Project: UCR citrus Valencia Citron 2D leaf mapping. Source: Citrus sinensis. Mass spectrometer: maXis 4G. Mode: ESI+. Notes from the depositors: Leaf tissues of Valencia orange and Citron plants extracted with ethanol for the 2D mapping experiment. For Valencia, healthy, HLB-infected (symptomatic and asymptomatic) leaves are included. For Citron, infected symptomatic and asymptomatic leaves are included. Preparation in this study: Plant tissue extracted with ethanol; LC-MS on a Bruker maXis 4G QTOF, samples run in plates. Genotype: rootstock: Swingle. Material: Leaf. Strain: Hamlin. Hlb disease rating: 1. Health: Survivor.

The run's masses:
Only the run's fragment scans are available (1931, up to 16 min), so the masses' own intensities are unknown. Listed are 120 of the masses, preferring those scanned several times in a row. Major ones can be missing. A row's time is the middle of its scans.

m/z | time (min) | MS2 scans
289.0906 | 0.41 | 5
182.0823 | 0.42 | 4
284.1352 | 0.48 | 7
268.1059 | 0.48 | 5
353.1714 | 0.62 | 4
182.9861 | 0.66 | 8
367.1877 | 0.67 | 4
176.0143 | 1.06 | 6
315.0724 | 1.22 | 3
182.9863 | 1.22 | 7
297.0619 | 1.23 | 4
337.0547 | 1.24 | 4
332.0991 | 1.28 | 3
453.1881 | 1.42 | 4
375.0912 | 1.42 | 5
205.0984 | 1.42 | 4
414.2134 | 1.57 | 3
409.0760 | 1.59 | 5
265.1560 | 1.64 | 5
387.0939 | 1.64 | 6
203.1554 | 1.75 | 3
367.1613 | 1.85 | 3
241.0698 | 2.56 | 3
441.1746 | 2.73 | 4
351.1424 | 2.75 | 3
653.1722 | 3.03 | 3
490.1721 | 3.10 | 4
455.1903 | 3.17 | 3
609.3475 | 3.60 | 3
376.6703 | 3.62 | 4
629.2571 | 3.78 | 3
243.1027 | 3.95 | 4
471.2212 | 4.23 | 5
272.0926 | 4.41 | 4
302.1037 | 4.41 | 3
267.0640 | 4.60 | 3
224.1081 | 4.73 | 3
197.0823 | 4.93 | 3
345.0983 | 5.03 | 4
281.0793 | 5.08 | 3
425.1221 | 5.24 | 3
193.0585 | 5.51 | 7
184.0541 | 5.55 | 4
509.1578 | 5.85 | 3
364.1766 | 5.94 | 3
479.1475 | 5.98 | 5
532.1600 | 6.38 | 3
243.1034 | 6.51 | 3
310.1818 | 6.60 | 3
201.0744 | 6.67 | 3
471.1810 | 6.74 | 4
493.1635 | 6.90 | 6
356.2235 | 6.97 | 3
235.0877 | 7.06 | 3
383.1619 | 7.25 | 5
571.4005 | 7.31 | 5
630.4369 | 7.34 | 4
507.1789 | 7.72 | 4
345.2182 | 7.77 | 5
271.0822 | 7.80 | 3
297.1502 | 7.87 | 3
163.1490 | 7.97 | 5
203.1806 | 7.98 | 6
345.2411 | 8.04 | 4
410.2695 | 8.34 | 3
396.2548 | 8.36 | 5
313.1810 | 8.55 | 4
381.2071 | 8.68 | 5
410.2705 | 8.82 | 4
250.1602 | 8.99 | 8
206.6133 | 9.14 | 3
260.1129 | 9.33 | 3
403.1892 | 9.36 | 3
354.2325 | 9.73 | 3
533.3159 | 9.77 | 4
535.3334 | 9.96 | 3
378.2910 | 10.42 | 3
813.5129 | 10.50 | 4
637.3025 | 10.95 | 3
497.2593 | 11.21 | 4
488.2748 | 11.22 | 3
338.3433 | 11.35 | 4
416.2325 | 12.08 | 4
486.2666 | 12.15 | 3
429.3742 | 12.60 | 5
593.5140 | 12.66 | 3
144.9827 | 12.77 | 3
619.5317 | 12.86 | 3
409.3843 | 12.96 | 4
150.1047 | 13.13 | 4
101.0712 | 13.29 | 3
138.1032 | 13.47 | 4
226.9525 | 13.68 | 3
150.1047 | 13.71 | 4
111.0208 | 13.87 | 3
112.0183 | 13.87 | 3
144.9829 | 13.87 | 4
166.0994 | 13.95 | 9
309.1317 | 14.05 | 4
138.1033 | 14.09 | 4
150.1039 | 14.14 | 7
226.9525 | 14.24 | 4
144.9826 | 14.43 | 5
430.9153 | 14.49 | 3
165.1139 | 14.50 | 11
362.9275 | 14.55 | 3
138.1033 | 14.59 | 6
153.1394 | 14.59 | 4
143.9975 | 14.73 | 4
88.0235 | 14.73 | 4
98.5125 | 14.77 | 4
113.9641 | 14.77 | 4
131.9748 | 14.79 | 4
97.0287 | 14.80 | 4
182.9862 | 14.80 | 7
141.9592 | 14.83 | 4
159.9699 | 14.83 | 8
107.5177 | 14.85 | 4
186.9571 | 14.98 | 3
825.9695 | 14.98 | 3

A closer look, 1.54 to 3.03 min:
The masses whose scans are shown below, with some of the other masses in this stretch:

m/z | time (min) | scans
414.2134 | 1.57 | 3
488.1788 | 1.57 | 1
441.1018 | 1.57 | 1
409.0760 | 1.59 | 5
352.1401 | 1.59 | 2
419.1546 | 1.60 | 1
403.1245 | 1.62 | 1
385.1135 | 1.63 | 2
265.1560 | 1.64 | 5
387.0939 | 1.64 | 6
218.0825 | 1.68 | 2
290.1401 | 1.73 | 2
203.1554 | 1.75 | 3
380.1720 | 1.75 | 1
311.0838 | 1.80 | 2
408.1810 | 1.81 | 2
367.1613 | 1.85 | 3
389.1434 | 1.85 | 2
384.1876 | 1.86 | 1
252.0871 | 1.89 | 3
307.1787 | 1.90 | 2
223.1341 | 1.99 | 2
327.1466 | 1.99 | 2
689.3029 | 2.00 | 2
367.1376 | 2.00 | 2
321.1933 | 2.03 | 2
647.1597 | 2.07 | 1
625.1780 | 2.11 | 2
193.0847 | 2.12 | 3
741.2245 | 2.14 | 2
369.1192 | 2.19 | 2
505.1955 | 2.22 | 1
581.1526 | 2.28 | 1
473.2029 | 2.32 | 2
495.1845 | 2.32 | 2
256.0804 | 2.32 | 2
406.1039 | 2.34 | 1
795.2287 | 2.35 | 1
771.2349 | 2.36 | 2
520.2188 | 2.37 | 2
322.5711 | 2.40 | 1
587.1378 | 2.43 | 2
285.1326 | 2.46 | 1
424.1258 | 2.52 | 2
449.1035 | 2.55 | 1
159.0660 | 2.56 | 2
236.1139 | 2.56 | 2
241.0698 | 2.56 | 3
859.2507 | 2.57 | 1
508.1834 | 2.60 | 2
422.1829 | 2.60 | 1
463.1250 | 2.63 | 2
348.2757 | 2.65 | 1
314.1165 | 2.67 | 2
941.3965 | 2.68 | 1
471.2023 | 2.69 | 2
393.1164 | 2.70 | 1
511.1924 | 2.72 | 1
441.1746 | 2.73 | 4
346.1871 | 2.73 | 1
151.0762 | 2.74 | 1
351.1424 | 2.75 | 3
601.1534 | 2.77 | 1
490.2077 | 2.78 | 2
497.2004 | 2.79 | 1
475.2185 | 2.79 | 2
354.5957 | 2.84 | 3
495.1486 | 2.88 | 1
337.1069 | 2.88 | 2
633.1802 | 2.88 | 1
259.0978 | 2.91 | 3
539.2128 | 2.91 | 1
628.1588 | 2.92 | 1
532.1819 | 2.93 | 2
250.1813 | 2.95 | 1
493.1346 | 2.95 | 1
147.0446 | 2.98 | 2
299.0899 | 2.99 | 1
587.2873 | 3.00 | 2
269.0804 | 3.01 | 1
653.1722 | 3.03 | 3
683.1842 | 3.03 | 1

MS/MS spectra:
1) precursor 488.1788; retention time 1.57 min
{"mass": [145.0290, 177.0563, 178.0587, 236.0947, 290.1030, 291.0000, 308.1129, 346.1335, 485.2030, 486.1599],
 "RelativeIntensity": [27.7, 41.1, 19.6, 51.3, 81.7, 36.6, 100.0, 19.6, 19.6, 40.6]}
Ion C21H30NO12+, likely [M+H]+ of C21H29NO12; structure open. A better scan would help confirm this.

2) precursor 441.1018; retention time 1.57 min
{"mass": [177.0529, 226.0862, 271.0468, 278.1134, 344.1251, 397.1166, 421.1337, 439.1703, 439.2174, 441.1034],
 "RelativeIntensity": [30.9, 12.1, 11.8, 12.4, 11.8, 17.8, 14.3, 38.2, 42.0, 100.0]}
Precursor loses CO2 to 397.1166. Tentative composition C17H22NaO12+. A better scan would help confirm this.

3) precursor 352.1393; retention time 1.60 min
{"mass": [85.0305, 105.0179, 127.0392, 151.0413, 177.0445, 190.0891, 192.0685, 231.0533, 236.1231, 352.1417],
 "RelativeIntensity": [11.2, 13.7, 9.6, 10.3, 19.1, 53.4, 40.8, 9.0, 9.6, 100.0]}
Precursor loses C6H10O5 to 190.0891. Ion formula C17H22NO7+; adduct and structure open. A better scan would help confirm this.

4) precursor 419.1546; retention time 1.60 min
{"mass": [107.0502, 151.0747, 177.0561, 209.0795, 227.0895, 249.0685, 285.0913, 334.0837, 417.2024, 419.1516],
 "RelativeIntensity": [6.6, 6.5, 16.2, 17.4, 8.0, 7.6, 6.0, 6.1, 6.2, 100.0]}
Tentative formulas, best first: C20H24FN4O3S+ 0.11. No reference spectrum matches.

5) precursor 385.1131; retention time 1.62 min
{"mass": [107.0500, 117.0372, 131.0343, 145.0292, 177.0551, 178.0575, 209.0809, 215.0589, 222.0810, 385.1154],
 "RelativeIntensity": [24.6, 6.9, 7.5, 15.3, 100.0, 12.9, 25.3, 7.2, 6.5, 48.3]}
Precursor loses C6H8O6 to 209.0809. Fragment formulas: 209.0809 C11H13O4+, 177.0551 C10H9O3+. Ion C17H21O10+, likely [M+H]+ of C17H20O10; structure open.
Possible structures for C17H20O10 [M+H]+ (probability):
COC(=O)C=Cc1ccc(OC2OC(C(=O)O)C(O)C(O)C2O)c(OC)c1 (in silico), p=16%
something else, p=84%

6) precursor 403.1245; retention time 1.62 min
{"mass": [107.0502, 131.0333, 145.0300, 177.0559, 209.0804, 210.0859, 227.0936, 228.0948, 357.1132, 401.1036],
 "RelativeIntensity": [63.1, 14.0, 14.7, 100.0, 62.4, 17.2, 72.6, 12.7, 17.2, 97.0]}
Precursor loses C6H8O6 to 227.0936. Tentative composition C17H23O11+. A better scan would help confirm this.

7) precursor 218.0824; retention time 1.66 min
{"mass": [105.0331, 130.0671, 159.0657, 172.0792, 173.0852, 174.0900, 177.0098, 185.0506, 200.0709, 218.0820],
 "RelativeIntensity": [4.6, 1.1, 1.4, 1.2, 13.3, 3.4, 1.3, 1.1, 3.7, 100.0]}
Fragments: 200.0709 C12H10NO2+, 130.0671 C9H8N+, 105.0331 C7H5O+. Tentatively 2-(1-methyl-4-oxoquinolin-2-yl)acetic acid, Cn1c(CC(=O)O)cc(=O)c2ccccc21 (C12H11NO3, [M+H]+). Likely class: Quinolines and derivatives.
Possible structures for C12H11NO3 [M+H]+ (probability):
2-(1-methyl-4-oxoquinolin-2-yl)acetic acid, Cn1c(CC(=O)O)cc(=O)c2ccccc21, p=54%
2-(1-methyl-2-oxoquinolin-4-yl)acetic acid, Cn1c(=O)cc(CC(=O)O)c2ccccc21, p=6%
something else, p=40%

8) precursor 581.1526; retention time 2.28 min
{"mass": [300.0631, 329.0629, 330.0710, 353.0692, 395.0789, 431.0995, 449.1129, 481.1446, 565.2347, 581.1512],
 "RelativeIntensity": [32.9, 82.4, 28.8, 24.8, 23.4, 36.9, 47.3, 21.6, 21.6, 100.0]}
Precursor loses C5H8O4 to 449.1129. Tentative composition C26H29O15+.

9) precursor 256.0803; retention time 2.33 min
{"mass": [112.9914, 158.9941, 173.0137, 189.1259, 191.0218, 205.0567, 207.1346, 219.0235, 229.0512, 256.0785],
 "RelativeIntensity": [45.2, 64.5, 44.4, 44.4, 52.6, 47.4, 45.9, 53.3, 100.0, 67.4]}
No formula scored well. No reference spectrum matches.

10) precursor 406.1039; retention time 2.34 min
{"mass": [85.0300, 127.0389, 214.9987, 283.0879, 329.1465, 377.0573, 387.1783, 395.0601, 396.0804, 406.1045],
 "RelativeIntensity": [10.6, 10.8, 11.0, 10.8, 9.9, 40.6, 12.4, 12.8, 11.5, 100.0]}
By mass alone: 85.0300 C4H5O2+. No formula scored well. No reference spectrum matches.

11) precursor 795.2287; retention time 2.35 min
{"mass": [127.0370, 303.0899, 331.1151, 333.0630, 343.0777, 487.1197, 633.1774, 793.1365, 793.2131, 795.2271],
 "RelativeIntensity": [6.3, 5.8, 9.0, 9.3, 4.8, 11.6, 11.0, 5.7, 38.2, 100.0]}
Precursor loses C6H10O5 to 633.1774. Tentative composition C34H44NaO20+. A better scan would help confirm this.

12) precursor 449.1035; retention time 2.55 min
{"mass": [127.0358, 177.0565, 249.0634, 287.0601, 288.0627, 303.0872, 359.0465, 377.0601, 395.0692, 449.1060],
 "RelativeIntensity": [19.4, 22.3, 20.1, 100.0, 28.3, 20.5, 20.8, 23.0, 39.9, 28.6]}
No formula scored well. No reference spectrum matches.

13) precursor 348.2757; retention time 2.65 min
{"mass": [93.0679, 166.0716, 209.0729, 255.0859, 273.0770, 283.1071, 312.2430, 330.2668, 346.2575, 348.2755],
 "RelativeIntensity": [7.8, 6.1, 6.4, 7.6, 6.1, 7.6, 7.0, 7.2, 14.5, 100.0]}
Precursor loses H2O to 330.2668. Tentative composition C18H38NO5+. This spectrum alone may not be enough to confirm it.

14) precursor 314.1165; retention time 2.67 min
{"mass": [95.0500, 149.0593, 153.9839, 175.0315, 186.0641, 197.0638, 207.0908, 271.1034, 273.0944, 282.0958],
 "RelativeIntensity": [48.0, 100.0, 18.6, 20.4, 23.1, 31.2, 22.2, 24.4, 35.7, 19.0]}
No formula scored well. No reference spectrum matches.

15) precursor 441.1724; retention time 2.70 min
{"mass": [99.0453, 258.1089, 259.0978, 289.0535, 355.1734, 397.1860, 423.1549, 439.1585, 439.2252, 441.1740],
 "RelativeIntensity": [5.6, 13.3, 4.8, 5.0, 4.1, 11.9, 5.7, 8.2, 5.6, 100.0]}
Precursor loses CO2 to 397.1860, C3H2O3 to 355.1734. Tentative composition C19H30NaO10+. A better scan would help confirm this.

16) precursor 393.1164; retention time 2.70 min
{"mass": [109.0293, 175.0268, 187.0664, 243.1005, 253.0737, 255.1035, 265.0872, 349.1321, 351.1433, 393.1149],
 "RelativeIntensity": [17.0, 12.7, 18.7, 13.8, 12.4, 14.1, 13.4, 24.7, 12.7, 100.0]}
Tentative composition C17H22NaO9+. A better scan would help confirm this.

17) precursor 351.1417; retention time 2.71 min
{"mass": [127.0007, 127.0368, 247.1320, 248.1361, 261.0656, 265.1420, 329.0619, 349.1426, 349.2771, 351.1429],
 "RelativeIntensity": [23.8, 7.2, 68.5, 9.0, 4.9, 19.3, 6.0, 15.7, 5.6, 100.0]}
Precursor loses C3H2O3 to 265.1420. Ion C16H24NaO7+, likely [M+Na]+ of C16H24O7; structure open.

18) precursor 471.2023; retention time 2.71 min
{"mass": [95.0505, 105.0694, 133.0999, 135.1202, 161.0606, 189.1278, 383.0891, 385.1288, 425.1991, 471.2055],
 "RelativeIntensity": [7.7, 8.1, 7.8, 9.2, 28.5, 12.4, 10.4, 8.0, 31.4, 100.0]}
Precursor loses CH2O2 to 425.1991. Fragments: 425.1991 C25H29O6+, 385.1288 C21H21O7+, 189.1278 C13H17O+, 161.0606 C10H9O2+, 105.0694 C8H9+, 95.0505 C6H7O+. Tentatively Limonin, CC1(C)OC2CC(=O)OCC23C1CC(=O)C1(C)C3CCC2(C)C(c3ccoc3)OC(=O)C3OC321 (C26H30O8, [M+H]+).

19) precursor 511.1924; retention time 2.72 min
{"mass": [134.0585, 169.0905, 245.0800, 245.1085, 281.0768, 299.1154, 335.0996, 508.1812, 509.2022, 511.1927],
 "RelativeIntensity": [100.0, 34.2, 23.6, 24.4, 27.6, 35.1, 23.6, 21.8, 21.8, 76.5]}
Tentative composition C26H32NaO9+. A better scan would help confirm this.

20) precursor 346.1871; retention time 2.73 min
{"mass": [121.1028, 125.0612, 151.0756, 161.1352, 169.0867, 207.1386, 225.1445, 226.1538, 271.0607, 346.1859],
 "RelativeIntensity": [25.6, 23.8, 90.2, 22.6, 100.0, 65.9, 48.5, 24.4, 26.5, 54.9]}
Appears at about the same time as scan 17, and together they fit one molecule, C16H24O7, as [M+Na]+ there and [M+NH4]+ here. The ion is then C16H28NO7+.

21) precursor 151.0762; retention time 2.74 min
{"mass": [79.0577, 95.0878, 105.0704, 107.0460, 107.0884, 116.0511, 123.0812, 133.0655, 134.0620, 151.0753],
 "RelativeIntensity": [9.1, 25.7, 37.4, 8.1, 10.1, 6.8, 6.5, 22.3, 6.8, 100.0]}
Precursor loses H2O to 133.0655, CO to 123.0812, CH2O2 to 105.0704. Ion C9H11O2+, likely [M+H]+ of C9H10O2; structure open.

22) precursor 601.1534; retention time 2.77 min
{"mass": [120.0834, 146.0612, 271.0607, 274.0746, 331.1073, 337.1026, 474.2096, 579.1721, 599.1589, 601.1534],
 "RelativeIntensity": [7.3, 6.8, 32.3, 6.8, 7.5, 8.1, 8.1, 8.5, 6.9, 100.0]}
Tentative composition C27H30NaO14+.

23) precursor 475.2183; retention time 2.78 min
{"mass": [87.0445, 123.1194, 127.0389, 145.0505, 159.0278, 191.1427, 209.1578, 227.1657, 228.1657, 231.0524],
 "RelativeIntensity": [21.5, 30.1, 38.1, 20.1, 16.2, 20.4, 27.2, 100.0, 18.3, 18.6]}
Ion C22H35O11+, likely [M+H]+ of C22H34O11; structure open.

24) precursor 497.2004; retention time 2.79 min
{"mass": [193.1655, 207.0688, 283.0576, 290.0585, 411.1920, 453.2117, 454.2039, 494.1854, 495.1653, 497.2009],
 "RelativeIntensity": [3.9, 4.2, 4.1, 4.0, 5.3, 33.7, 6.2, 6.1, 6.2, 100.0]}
Elutes with scan 23, and the two masses fit one molecule, C22H34O11, as [M+H]+ there and [M+Na]+ here. That would make the ion C22H34NaO11+.

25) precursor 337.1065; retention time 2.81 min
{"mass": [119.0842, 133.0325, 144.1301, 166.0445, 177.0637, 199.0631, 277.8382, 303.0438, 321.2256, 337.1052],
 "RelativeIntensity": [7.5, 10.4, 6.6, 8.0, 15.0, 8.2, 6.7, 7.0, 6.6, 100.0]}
Tentative composition C18H18NaO5+. A better scan would help confirm this.

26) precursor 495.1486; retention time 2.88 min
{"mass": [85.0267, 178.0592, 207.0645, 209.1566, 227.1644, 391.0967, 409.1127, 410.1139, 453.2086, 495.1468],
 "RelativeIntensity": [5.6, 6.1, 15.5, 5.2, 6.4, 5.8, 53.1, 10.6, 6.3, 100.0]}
Tentative composition C21H28NaO12+.
Possible structures for C21H28O12 [M+Na]+ (probability):
COc1cc(C=CC(=O)OCC2OC(OC(C)(C)C(=O)O)C(O)C(O)C2O)cc(OC)c1O, p=10%
something else, p=90%

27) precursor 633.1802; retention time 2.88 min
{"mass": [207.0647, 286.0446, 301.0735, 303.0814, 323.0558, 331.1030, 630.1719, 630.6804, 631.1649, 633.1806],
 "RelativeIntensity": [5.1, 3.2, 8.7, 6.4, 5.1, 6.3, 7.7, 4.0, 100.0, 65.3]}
Ion formula C28H34NaO15+; adduct and structure open.

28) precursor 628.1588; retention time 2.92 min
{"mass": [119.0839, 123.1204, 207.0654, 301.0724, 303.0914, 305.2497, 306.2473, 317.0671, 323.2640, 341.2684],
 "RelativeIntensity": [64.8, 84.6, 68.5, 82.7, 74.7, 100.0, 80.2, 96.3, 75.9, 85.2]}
No formula scored well. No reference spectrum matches.

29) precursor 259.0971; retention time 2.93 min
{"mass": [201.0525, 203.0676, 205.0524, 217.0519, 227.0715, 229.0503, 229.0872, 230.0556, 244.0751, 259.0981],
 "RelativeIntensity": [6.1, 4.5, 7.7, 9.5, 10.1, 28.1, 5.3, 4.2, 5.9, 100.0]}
Precursor loses CH2O to 229.0872, CH4O to 227.0715, C3H6 to 217.0519. Ion C15H15O4+, likely [M+H]+ of C15H14O4; structure open. A better scan would help confirm this.
Possible structures (probability):
4-(7-methoxy-2-oxochromen-8-yl)-2-methylbut-2-enal, COc1ccc2ccc(=O)oc2c1CC=C(C)C=O as [M+H]+, p=6%
2-(7-methoxy-2-oxochromen-8-yl)-3-methylbut-2-enal, COc1ccc2ccc(=O)oc2c1C(C=O)=C(C)C as [M+H]+, p=4%
C=C(C)C(O)Cc1c(O)c(OC)cc2ccc(=O)oc12 as [M+H-H2O]+, p=3%
Murrayone, C=C(C)C(=O)Cc1c(OC)ccc2ccc(=O)oc12 as [M+H]+, p=3%
something else, p=84%

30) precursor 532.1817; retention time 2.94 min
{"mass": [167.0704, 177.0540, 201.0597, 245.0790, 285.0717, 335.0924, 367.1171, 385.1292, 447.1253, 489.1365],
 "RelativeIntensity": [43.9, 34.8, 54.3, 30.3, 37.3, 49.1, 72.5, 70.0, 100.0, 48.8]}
Fragments: 385.1292 C21H21O7+, 367.1171 C21H19O6+, 335.0924 C20H15O5+, 201.0597 C5H13O8+, 177.0540 C10H9O3+, 167.0704 C9H11O3+. Tentative composition C26H30NO11+.

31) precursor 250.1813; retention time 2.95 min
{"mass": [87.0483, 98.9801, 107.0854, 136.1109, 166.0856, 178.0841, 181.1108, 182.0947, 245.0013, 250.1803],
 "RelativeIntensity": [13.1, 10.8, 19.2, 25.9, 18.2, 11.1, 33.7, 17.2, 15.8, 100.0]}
Tentative composition C15H24NO2+.

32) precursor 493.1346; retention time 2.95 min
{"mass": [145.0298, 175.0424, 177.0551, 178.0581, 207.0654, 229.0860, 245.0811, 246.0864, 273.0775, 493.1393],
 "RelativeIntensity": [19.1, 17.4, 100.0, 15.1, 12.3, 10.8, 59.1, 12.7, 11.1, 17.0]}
Assigned product ions: 245.0811 C14H13O4+, 177.0551 C10H9O3+, 145.0298 C9H5O2+. Tentative composition C23H25O12+.

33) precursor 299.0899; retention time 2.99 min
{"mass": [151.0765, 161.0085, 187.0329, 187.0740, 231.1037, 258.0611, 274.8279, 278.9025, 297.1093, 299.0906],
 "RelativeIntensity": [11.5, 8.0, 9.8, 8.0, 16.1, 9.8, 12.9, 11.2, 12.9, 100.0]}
Tentative composition C15H16NaO5+. A better scan would help confirm this.

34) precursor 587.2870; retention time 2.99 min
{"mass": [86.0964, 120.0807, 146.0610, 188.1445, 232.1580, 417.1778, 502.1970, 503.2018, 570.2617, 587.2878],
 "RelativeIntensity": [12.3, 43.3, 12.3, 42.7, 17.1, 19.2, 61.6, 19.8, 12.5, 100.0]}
Precursor loses NH3 to 570.2617. Ion C33H39N4O6+, likely [M+H]+ of C33H38N4O6; structure open. Likely class: Carboxylic acids and derivatives.

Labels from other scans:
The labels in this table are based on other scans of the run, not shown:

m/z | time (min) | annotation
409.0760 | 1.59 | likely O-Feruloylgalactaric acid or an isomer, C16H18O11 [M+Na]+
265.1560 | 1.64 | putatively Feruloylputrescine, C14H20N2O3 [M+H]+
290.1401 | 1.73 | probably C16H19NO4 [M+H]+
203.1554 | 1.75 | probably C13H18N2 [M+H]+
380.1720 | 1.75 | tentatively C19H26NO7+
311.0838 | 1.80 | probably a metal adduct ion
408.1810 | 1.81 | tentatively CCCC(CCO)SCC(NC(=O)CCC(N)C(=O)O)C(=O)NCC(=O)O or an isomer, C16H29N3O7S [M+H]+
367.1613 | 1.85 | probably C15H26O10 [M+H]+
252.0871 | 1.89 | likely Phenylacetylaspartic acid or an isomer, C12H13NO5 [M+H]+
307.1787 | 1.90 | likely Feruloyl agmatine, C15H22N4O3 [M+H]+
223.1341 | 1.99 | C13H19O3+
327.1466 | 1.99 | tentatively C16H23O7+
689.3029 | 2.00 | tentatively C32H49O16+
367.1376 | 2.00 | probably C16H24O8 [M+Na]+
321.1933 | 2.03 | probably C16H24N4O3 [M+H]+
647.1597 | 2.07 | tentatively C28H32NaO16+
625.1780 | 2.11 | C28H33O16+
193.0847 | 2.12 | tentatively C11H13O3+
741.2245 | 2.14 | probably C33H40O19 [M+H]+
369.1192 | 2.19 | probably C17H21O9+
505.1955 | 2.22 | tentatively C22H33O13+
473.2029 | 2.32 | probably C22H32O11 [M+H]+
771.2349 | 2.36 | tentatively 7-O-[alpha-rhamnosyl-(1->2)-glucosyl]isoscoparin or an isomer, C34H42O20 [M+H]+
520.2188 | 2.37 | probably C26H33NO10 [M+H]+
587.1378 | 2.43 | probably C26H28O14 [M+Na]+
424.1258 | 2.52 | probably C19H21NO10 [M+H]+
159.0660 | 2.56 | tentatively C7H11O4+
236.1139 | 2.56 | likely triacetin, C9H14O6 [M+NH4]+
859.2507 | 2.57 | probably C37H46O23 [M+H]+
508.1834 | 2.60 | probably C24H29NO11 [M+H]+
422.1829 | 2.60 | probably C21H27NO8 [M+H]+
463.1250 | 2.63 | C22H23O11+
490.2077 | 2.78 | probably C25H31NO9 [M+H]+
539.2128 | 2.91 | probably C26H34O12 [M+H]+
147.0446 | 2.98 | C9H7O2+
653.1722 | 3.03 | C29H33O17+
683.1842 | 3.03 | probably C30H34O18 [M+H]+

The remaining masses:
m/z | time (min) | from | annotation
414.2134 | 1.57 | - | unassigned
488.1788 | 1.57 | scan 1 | probably C21H29NO12 [M+H]+
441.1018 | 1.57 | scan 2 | tentatively C17H22NaO12+
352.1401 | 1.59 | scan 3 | probably C17H22NO7+
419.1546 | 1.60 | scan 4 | unassigned
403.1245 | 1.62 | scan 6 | tentatively C17H23O11+
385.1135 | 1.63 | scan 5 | probably C17H20O10 [M+H]+
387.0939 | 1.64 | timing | probably [M+H]+ of the molecule that gives 409.0760 (likely O-Feruloylgalactaric acid or an isomer)
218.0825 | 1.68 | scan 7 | tentatively 2-(1-methyl-4-oxoquinolin-2-yl)acetic acid, C12H11NO3 [M+H]+
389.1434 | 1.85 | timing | probably [M+Na]+ of the molecule that gives 367.1613 (C15H26O10)
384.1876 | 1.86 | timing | probably [M+NH4]+ of the molecule that gives 367.1613 (C15H26O10)
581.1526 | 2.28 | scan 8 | tentatively C26H29O15+
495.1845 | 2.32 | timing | probably [M+Na]+ of the molecule that gives 473.2029 (C22H32O11)
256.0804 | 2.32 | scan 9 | unassigned
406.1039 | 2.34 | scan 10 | unassigned
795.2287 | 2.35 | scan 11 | tentatively C34H44NaO20+
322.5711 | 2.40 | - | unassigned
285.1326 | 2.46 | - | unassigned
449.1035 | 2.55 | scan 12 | unassigned
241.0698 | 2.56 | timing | probably [M+Na]+ of the molecule that gives 236.1139 (likely triacetin)
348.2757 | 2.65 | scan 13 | tentatively C18H38NO5+
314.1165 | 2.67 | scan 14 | unassigned
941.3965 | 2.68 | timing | probably [2M+H]+ of the molecule that gives 471.2023 (tentatively Limonin)
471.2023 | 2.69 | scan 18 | tentatively Limonin, C26H30O8 [M+H]+
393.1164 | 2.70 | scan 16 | tentatively C17H22NaO9+
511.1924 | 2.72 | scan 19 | tentatively C26H32NaO9+
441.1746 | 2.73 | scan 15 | tentatively C19H30NaO10+
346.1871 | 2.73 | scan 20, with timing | probably [M+NH4]+ of the molecule that gives 351.1424 (C16H24O7)
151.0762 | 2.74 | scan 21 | probably C9H10O2 [M+H]+
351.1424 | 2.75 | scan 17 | probably C16H24O7 [M+Na]+
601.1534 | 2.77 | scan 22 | tentatively C27H30NaO14+
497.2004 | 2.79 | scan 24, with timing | probably [M+Na]+ of the molecule that gives 475.2185 (C22H34O11)
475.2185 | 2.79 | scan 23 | probably C22H34O11 [M+H]+
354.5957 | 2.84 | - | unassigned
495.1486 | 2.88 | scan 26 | tentatively C21H28NaO12+
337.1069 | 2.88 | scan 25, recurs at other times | tentatively C18H18NaO5+ (perhaps background, or a peak's tail)
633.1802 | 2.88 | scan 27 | probably C28H34NaO15+
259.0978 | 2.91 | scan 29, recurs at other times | probably C15H14O4 [M+H]+ (perhaps background, or a peak's tail)
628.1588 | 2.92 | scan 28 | unassigned
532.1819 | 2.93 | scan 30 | tentatively C26H30NO11+
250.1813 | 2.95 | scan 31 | tentatively C15H24NO2+
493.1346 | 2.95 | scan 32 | tentatively C23H25O12+
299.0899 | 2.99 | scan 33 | tentatively C15H16NaO5+
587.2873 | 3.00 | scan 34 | probably C33H38N4O6 [M+H]+
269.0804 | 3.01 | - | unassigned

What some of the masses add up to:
- At 1.59 min, 2 masses probably come from one molecule, likely O-Feruloylgalactaric acid or an isomer (C16H18O11): 409.0760 [M+Na]+ and 387.0939 [M+H]+.
- At 1.85 min, 3 masses probably come from one molecule, C15H26O10: 367.1613 [M+H]+, 389.1434 [M+Na]+ and 384.1876 [M+NH4]+.
- At 2.32 min, 2 masses probably come from one molecule, C22H32O11: 473.2029 [M+H]+ and 495.1845 [M+Na]+.
- At 2.56 min, 2 masses probably come from one molecule, likely triacetin (C9H14O6): 236.1139 [M+NH4]+ and 241.0698 [M+Na]+.
- At 2.69 min, 2 masses probably come from one molecule, tentatively Limonin (C26H30O8): 471.2023 [M+H]+ and 941.3965 [2M+H]+.
- At 2.75 min, 2 masses probably come from one molecule, C16H24O7: 351.1424 [M+Na]+ and 346.1871 [M+NH4]+.
- At 2.79 min, 2 masses probably come from one molecule, C22H34O11: 475.2185 [M+H]+ and 497.2004 [M+Na]+.